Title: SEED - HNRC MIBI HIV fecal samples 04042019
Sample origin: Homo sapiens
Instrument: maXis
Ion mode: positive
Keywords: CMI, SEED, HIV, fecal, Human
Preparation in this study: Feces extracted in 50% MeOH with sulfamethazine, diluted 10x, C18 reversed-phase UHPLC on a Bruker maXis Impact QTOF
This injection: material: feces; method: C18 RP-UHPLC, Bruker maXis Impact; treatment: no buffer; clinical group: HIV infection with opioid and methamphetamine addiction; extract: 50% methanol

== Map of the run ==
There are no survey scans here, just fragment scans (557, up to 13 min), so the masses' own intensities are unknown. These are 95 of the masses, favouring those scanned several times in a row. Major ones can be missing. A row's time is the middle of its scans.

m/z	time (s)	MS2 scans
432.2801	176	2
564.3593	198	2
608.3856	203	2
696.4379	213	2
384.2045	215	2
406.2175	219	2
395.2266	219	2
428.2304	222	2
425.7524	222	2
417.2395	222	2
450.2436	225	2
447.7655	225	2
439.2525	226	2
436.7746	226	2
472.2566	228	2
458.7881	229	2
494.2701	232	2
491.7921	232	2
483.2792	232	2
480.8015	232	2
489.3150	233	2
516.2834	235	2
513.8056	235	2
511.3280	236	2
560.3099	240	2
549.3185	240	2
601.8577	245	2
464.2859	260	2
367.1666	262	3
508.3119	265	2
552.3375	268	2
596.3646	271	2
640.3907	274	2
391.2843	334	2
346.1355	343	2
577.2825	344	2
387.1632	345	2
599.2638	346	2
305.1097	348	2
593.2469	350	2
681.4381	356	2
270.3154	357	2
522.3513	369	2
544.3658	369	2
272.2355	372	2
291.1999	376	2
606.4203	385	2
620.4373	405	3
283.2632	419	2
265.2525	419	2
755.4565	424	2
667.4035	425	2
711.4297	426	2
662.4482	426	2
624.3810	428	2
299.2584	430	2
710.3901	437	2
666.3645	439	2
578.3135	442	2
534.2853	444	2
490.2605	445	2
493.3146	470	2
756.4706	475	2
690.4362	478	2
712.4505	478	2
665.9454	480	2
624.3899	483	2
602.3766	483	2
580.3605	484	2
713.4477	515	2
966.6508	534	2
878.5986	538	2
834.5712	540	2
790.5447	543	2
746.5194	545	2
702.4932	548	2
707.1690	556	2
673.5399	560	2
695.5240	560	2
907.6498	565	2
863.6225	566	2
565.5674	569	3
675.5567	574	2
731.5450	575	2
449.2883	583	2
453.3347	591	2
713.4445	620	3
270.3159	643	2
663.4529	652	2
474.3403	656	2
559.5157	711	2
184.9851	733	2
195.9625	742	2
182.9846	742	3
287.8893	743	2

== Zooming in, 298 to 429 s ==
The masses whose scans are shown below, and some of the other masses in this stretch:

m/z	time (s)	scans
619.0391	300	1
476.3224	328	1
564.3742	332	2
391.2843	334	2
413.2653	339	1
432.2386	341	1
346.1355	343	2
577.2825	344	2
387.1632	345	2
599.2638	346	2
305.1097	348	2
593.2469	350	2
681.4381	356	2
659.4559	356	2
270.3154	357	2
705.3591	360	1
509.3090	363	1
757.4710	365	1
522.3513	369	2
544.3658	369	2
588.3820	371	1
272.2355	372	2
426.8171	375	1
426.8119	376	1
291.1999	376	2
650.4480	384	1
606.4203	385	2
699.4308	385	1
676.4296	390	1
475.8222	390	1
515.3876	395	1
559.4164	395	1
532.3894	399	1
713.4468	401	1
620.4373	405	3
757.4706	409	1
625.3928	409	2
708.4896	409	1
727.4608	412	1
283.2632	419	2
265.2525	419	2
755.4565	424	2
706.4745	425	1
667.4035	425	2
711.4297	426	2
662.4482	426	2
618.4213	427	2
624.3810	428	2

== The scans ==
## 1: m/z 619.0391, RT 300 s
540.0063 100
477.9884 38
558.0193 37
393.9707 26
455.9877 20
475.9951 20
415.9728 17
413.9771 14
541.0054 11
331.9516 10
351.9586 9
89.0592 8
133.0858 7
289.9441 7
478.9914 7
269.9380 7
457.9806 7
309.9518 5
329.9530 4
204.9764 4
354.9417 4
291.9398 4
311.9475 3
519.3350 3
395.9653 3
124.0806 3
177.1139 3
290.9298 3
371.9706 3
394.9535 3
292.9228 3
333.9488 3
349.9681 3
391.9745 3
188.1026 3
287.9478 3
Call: Likely inorganic or metal-containing ion. (p = 0.80)

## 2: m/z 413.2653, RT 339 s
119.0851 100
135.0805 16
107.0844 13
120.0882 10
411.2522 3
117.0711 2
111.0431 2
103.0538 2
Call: Tentatively 7alpha-hydroxy-3-oxo-5beta-cholan-24-oate, CC(CCC(=O)O)C1CCC2C3C(O)CC4CC(=O)CCC4(C)C3CCC12C or a related isomer (C24H38O4, [M+Na]+). (p = 0.56).
Possible structures for C24H38O4 [M+Na]+ (probability):
- 0.26 7alpha-hydroxy-3-oxo-5beta-cholan-24-oate, CC(CCC(=O)O)C1CCC2C3C(O)CC4CC(=O)CCC4(C)C3CCC12C
- 0.17 CC(CCC(=O)O)C1CCC2C3CC(=O)C4CC(O)CCC4(C)C3CCC12C
- 0.13 Apocholic acid, CC(CCC(=O)O)C1CCC2=C3CCC4CC(O)CCC4(C)C3CC(O)C21C
- 0.07 3beta-Hydroxy-11-oxo-5beta-cholan-24-oic Acid, CC(CCC(=O)O)C1CCC2C3CCC4CC(O)CCC4(C)C3C(=O)CC12C
- 0.37 other
Annotated peaks:
- m/z 107.0844 C8H11+
- m/z 119.0851 C9H11+
- m/z 135.0805 C9H11O+

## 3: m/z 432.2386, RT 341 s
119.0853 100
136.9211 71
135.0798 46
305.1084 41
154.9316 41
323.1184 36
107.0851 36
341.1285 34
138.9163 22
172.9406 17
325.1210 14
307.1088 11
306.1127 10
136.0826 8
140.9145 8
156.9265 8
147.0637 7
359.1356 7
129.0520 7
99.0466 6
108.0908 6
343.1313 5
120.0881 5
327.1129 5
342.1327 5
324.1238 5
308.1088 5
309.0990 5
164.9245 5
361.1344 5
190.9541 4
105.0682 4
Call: Ion formula probably C24H34NO6+. Much of the strong signal is not assigned to this ion.

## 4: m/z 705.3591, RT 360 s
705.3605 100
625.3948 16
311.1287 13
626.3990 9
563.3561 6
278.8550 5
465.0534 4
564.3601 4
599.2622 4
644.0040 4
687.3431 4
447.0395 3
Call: Neutral losses: H2O to 687.3431. Tentative formulas, best first: C32H59NaO13P+ 0.08.

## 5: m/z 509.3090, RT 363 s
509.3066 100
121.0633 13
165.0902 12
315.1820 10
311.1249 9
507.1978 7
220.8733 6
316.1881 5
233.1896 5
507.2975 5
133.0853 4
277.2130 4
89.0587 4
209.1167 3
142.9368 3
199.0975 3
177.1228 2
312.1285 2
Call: C26H46NaO8+; most likely C26H46O8 as [M+Na]+. No structure assigned. This ion alone may not settle the call. (p = 0.80).
Annotated peaks:
- m/z 89.0587 C4H9O2+
- m/z 165.0902 C10H13O2+
- m/z 177.1228 C10H18NaO+
- m/z 199.0975 C10H15O4+
- m/z 209.1167 C12H17O3+
- m/z 233.1896 C16H25O+
- m/z 509.3066 C26H46NaO8+ (precursor)

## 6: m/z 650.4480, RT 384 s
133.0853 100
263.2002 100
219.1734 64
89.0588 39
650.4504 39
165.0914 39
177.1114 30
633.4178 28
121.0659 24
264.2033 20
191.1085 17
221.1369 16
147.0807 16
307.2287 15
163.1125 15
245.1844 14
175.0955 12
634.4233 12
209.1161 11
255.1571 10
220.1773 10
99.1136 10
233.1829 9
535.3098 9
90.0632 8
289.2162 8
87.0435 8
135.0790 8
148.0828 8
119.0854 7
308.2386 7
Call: Tentatively CCCCCCCCOc1ccc(COCCOCCOCCOCCOCCOCCOCCOCCOCCO)cc1 or a related isomer (C33H60O11, [M+NH4]+). (p = 0.51). Likely class: Benzene and substituted derivatives.
Annotated peaks:
- m/z 87.0435 C4H7O2+
- m/z 89.0588 C4H9O2+
- m/z 119.0854 C9H11+
- m/z 135.0790 C9H11O+
- m/z 147.0807 C10H11O+
- m/z 163.1125 C11H15O+
- m/z 165.0914 C10H13O2+
- m/z 175.0955 C8H15O4+
- m/z 177.1114 C8H17O4+
- m/z 209.1161 C12H17O3+
- m/z 219.1734 C15H23O+
- m/z 221.1369 C10H21O5+
- m/z 255.1571 C14H23O4+
- m/z 263.2002 C17H27O2+
- m/z 289.2162 C19H29O2+
- m/z 308.2386 C22H30N+
- m/z 535.3098 C26H47O11+
- m/z 633.4178 C33H61O11+ (NH3 lost)
- m/z 650.4504 C33H64NO11+ (precursor)

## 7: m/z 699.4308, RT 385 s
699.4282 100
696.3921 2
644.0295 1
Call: The ion is C35H64NaO12+. This ion alone may not settle the call.

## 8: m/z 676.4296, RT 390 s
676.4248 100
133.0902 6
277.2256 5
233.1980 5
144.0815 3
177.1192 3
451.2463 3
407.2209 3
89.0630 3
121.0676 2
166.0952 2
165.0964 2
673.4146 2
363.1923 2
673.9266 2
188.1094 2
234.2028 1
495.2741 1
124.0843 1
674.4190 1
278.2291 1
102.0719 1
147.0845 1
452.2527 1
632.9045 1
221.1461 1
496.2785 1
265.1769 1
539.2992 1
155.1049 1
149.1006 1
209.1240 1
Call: Ion formula probably C40H58N3O6+. This ion alone may not settle the call.

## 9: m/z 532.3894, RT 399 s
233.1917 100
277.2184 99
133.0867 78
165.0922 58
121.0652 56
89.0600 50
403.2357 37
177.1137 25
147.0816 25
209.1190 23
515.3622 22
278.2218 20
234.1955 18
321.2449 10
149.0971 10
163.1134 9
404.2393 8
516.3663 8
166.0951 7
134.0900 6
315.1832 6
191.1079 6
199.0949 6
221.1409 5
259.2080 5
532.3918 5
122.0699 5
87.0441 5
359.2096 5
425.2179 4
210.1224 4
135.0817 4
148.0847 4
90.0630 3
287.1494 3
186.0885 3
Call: Neutral losses: NH3 to 515.3622. Low-mass fragments fit 121.0652 C8H9O+, 89.0600 C4H9O2+.

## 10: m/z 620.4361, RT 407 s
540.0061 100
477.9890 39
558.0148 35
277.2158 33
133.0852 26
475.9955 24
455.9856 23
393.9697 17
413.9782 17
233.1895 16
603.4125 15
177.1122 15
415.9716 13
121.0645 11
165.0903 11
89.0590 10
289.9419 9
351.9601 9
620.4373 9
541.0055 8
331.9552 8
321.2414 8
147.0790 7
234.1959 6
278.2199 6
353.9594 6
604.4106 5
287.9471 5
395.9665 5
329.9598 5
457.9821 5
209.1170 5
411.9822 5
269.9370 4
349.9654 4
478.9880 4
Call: The ion is C32H62NO10+. This scan alone may not settle the call. Much of the strong signal is not assigned to this ion.

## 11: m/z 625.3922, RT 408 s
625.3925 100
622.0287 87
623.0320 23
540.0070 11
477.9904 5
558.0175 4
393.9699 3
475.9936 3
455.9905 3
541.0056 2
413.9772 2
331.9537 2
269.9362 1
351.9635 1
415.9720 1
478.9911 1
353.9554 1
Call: The ion is C32H58NaO10+. This ion alone may not settle the call. Much of the strong signal is not assigned to this ion.

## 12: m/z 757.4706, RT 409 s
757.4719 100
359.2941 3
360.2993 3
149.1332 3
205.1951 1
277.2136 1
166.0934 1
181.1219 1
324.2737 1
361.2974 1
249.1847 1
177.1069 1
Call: C38H70NaO13+; most likely C38H70O13 as [M+Na]+. No structure assigned. This ion alone may not settle the call. (p = 0.73).
Annotated peaks:
- m/z 149.1332 C11H17+
- m/z 181.1219 C11H17O2+
- m/z 205.1951 C15H25+
- m/z 249.1847 C16H25O2+
- m/z 359.2941 C24H39O2+
- m/z 757.4719 C38H70NaO13+ (precursor)

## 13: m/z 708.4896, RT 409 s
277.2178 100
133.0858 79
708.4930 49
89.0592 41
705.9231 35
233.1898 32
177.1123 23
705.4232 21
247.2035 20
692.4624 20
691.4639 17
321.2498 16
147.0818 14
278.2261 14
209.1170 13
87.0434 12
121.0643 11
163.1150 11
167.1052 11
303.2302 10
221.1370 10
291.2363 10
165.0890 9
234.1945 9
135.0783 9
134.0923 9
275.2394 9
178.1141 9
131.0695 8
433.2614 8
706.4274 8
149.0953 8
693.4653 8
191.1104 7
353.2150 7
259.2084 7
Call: The ion is C36H70NO12+. (p = 0.99).
Annotated peaks:
- m/z 87.0434 C4H7O2+
- m/z 89.0592 C4H9O2+
- m/z 121.0643 C8H9O+
- m/z 131.0695 C6H11O3+
- m/z 149.0953 C10H13O+
- m/z 165.0890 C10H13O2+
- m/z 167.1052 C10H15O2+
- m/z 177.1123 C8H17O4+
- m/z 209.1170 C12H17O3+
- m/z 221.1370 C10H21O5+
- m/z 233.1898 C16H25O+
- m/z 247.2035 C17H27O+
- m/z 303.2302 C20H31O2+
- m/z 353.2150 C16H33O8+
- m/z 691.4639 C36H67O12+ (NH3 lost)
- m/z 708.4930 C36H70NO12+ (precursor)

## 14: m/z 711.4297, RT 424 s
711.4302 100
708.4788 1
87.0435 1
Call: Ion formula probably C36H64NaO12+. This ion alone may not settle the call.

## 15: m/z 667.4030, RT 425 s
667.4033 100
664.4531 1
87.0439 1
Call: The ion is C34H60NaO11+. This ion alone may not settle the call.

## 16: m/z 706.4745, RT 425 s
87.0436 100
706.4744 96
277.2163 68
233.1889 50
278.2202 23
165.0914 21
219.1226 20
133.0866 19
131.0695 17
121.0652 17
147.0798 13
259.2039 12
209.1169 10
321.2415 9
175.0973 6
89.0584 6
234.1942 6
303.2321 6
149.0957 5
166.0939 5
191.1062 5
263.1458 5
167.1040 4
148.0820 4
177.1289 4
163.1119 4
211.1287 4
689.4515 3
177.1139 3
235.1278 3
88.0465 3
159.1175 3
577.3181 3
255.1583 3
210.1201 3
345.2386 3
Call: Ion formula probably C36H68NO12+. This scan alone may not settle the call. (p = 0.66).
Annotated peaks:
- m/z 87.0436 C4H7O2+
- m/z 89.0584 C4H9O2+
- m/z 121.0652 C8H9O+
- m/z 131.0695 C6H11O3+
- m/z 147.0798 C10H11O+
- m/z 149.0957 C10H13O+
- m/z 163.1119 C11H15O+
- m/z 165.0914 C10H13O2+
- m/z 175.0973 C8H15O4+
- m/z 191.1062 C12H15O2+
- m/z 209.1169 C12H17O3+
- m/z 219.1226 C10H19O5+
- m/z 233.1889 C16H25O+
- m/z 259.2039 C18H27O+
- m/z 263.1458 C12H23O6+
- m/z 277.2163 C18H29O2+
- m/z 303.2321 C20H31O2+
- m/z 321.2415 C20H33O3+
- m/z 706.4744 C36H68NO12+ (precursor)

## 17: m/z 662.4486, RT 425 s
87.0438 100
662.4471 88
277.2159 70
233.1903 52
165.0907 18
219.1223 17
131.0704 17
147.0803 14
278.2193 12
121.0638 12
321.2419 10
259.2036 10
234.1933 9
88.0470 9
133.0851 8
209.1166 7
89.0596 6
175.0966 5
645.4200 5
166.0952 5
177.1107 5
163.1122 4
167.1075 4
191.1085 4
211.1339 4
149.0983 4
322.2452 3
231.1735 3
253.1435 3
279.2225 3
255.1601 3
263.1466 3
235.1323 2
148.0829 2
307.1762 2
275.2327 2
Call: Tentatively CCCCCCCCc1ccc(OCCOCCOCCOCCOCCOCCOCCOCCOCCOC(C)=O)cc1 or a related isomer (C34H60O11, [M+NH4]+). This scan alone may not settle the call. (p = 0.51).
Possible structures for C34H60O11 [M+NH4]+ (probability):
- 0.20 CCCCCCCCc1ccc(OCCOCCOCCOCCOCCOCCOCCOCCOCCOC(C)=O)cc1
- 0.05 CC(=O)OCCOCCOCCOCCOCCOCCOCCOCCOCCOc1ccc(C(C)(C)CC(C)(C)C)cc1 (in silico)
- 0.75 other
Annotated peaks:
- m/z 87.0438 C4H7O2+
- m/z 89.0596 C4H9O2+
- m/z 121.0638 C8H9O+
- m/z 131.0704 C6H11O3+
- m/z 147.0803 C10H11O+
- m/z 163.1122 C11H15O+
- m/z 165.0907 C10H13O2+
- m/z 175.0966 C8H15O4+
- m/z 177.1107 C8H17O4+
- m/z 209.1166 C12H17O3+
- m/z 219.1223 C10H19O5+
- m/z 233.1903 C16H25O+
- m/z 259.2036 C18H27O+
- m/z 277.2159 C18H29O2+
- m/z 321.2419 C20H33O3+
- m/z 645.4200 C34H61O11+ (NH3 lost)
- m/z 662.4471 C34H64NO11+ (precursor)

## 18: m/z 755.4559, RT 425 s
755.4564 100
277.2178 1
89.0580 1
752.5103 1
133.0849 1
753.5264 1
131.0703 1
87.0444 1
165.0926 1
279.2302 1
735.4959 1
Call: The ion is C38H68NaO13+. This ion alone may not settle the call.

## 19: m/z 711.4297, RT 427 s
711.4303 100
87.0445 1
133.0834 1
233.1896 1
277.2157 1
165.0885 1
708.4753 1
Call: Ion formula probably C36H64NaO12+. (p = 0.59).
Possible structures for C36H64O12 [M+Na]+ (probability):
- 0.30 CCCCCCCCc1ccc(OCCOCCOCCOCCOCCOCCOCCOCCOCCOCCOC(C)=O)cc1
- 0.06 CC(=O)OCCOCCOCCOCCOCCOCCOCCOCCOCCOCCOc1ccc(C(C)(C)CC(C)(C)C)cc1 (in silico)
- 0.64 other
Annotated peaks:
- m/z 87.0445 C4H7O2+
- m/z 165.0885 C8H14NaO2+
- m/z 233.1896 C16H25O+
- m/z 277.2157 C18H29O2+
- m/z 711.4303 C36H64NaO12+ (precursor)

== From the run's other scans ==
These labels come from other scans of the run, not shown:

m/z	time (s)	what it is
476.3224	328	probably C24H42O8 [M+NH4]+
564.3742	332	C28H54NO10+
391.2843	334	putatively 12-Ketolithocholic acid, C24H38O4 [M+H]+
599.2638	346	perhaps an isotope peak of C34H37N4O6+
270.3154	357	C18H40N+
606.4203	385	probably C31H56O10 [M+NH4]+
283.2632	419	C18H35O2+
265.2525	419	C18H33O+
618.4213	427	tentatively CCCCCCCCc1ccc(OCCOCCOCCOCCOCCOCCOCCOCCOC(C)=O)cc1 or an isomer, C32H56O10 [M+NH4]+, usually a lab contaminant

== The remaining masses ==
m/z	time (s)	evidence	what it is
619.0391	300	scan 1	probably an inorganic or metal-containing ion
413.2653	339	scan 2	tentatively 7alpha-hydroxy-3-oxo-5beta-cholan-24-oate or an isomer, C24H38O4 [M+Na]+
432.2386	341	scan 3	tentatively C24H34NO6+ (the spectrum may be mixed)
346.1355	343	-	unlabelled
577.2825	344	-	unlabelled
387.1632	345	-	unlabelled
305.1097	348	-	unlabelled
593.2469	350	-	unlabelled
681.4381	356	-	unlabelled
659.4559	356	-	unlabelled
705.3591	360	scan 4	unlabelled
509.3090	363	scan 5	probably C26H46O8 [M+Na]+
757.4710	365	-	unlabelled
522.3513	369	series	probably a PEG-type polymer or detergent, one of a series 44.026 Da apart in neutral mass
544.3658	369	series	probably a PEG-type polymer or detergent, one of a series 44.026 Da apart in neutral mass
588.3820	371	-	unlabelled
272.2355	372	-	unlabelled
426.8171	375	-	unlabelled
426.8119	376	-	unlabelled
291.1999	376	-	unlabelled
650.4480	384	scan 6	tentatively CCCCCCCCOc1ccc(COCCOCCOCCOCCOCCOCCOCCOCCOCCO)cc1 or an isomer, C33H60O11 [M+NH4]+, usually a lab contaminant
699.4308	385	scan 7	probably C35H64NaO12+
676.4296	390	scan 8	tentatively C40H58N3O6+
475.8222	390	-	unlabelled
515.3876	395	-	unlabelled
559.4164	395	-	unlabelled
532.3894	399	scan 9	unlabelled
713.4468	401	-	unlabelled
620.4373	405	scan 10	probably C32H62NO10+ (the spectrum may be mixed)
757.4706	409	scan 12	probably C38H70O13 [M+Na]+
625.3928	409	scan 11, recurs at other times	probably C32H58NaO10+ (the spectrum may be mixed) (perhaps background, or a peak's tail)
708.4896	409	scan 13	C36H70NO12+
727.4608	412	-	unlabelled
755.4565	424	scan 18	probably C38H68NaO13+
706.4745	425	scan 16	tentatively C36H68NO12+
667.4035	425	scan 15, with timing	probably [M+Na]+ of the molecule that gives 662.4482 (C34H60O11), usually a lab contaminant
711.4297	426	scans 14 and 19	tentatively C36H64NaO12+
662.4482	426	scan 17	tentatively CCCCCCCCc1ccc(OCCOCCOCCOCCOCCOCCOCCOCCOCCOC(C)=O)cc1 or an isomer, C34H60O11 [M+NH4]+, usually a lab contaminant
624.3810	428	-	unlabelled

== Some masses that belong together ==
- At 426 s, 2 masses probably come from one molecule, tentatively CCCCCCCCc1ccc(OCCOCCOCCOCCOCCOCCOCCOCCOCCOC(C)=O)cc1 or an isomer (C34H60O11), usually a lab contaminant: 662.4482 [M+NH4]+ and 667.4035 [M+Na]+.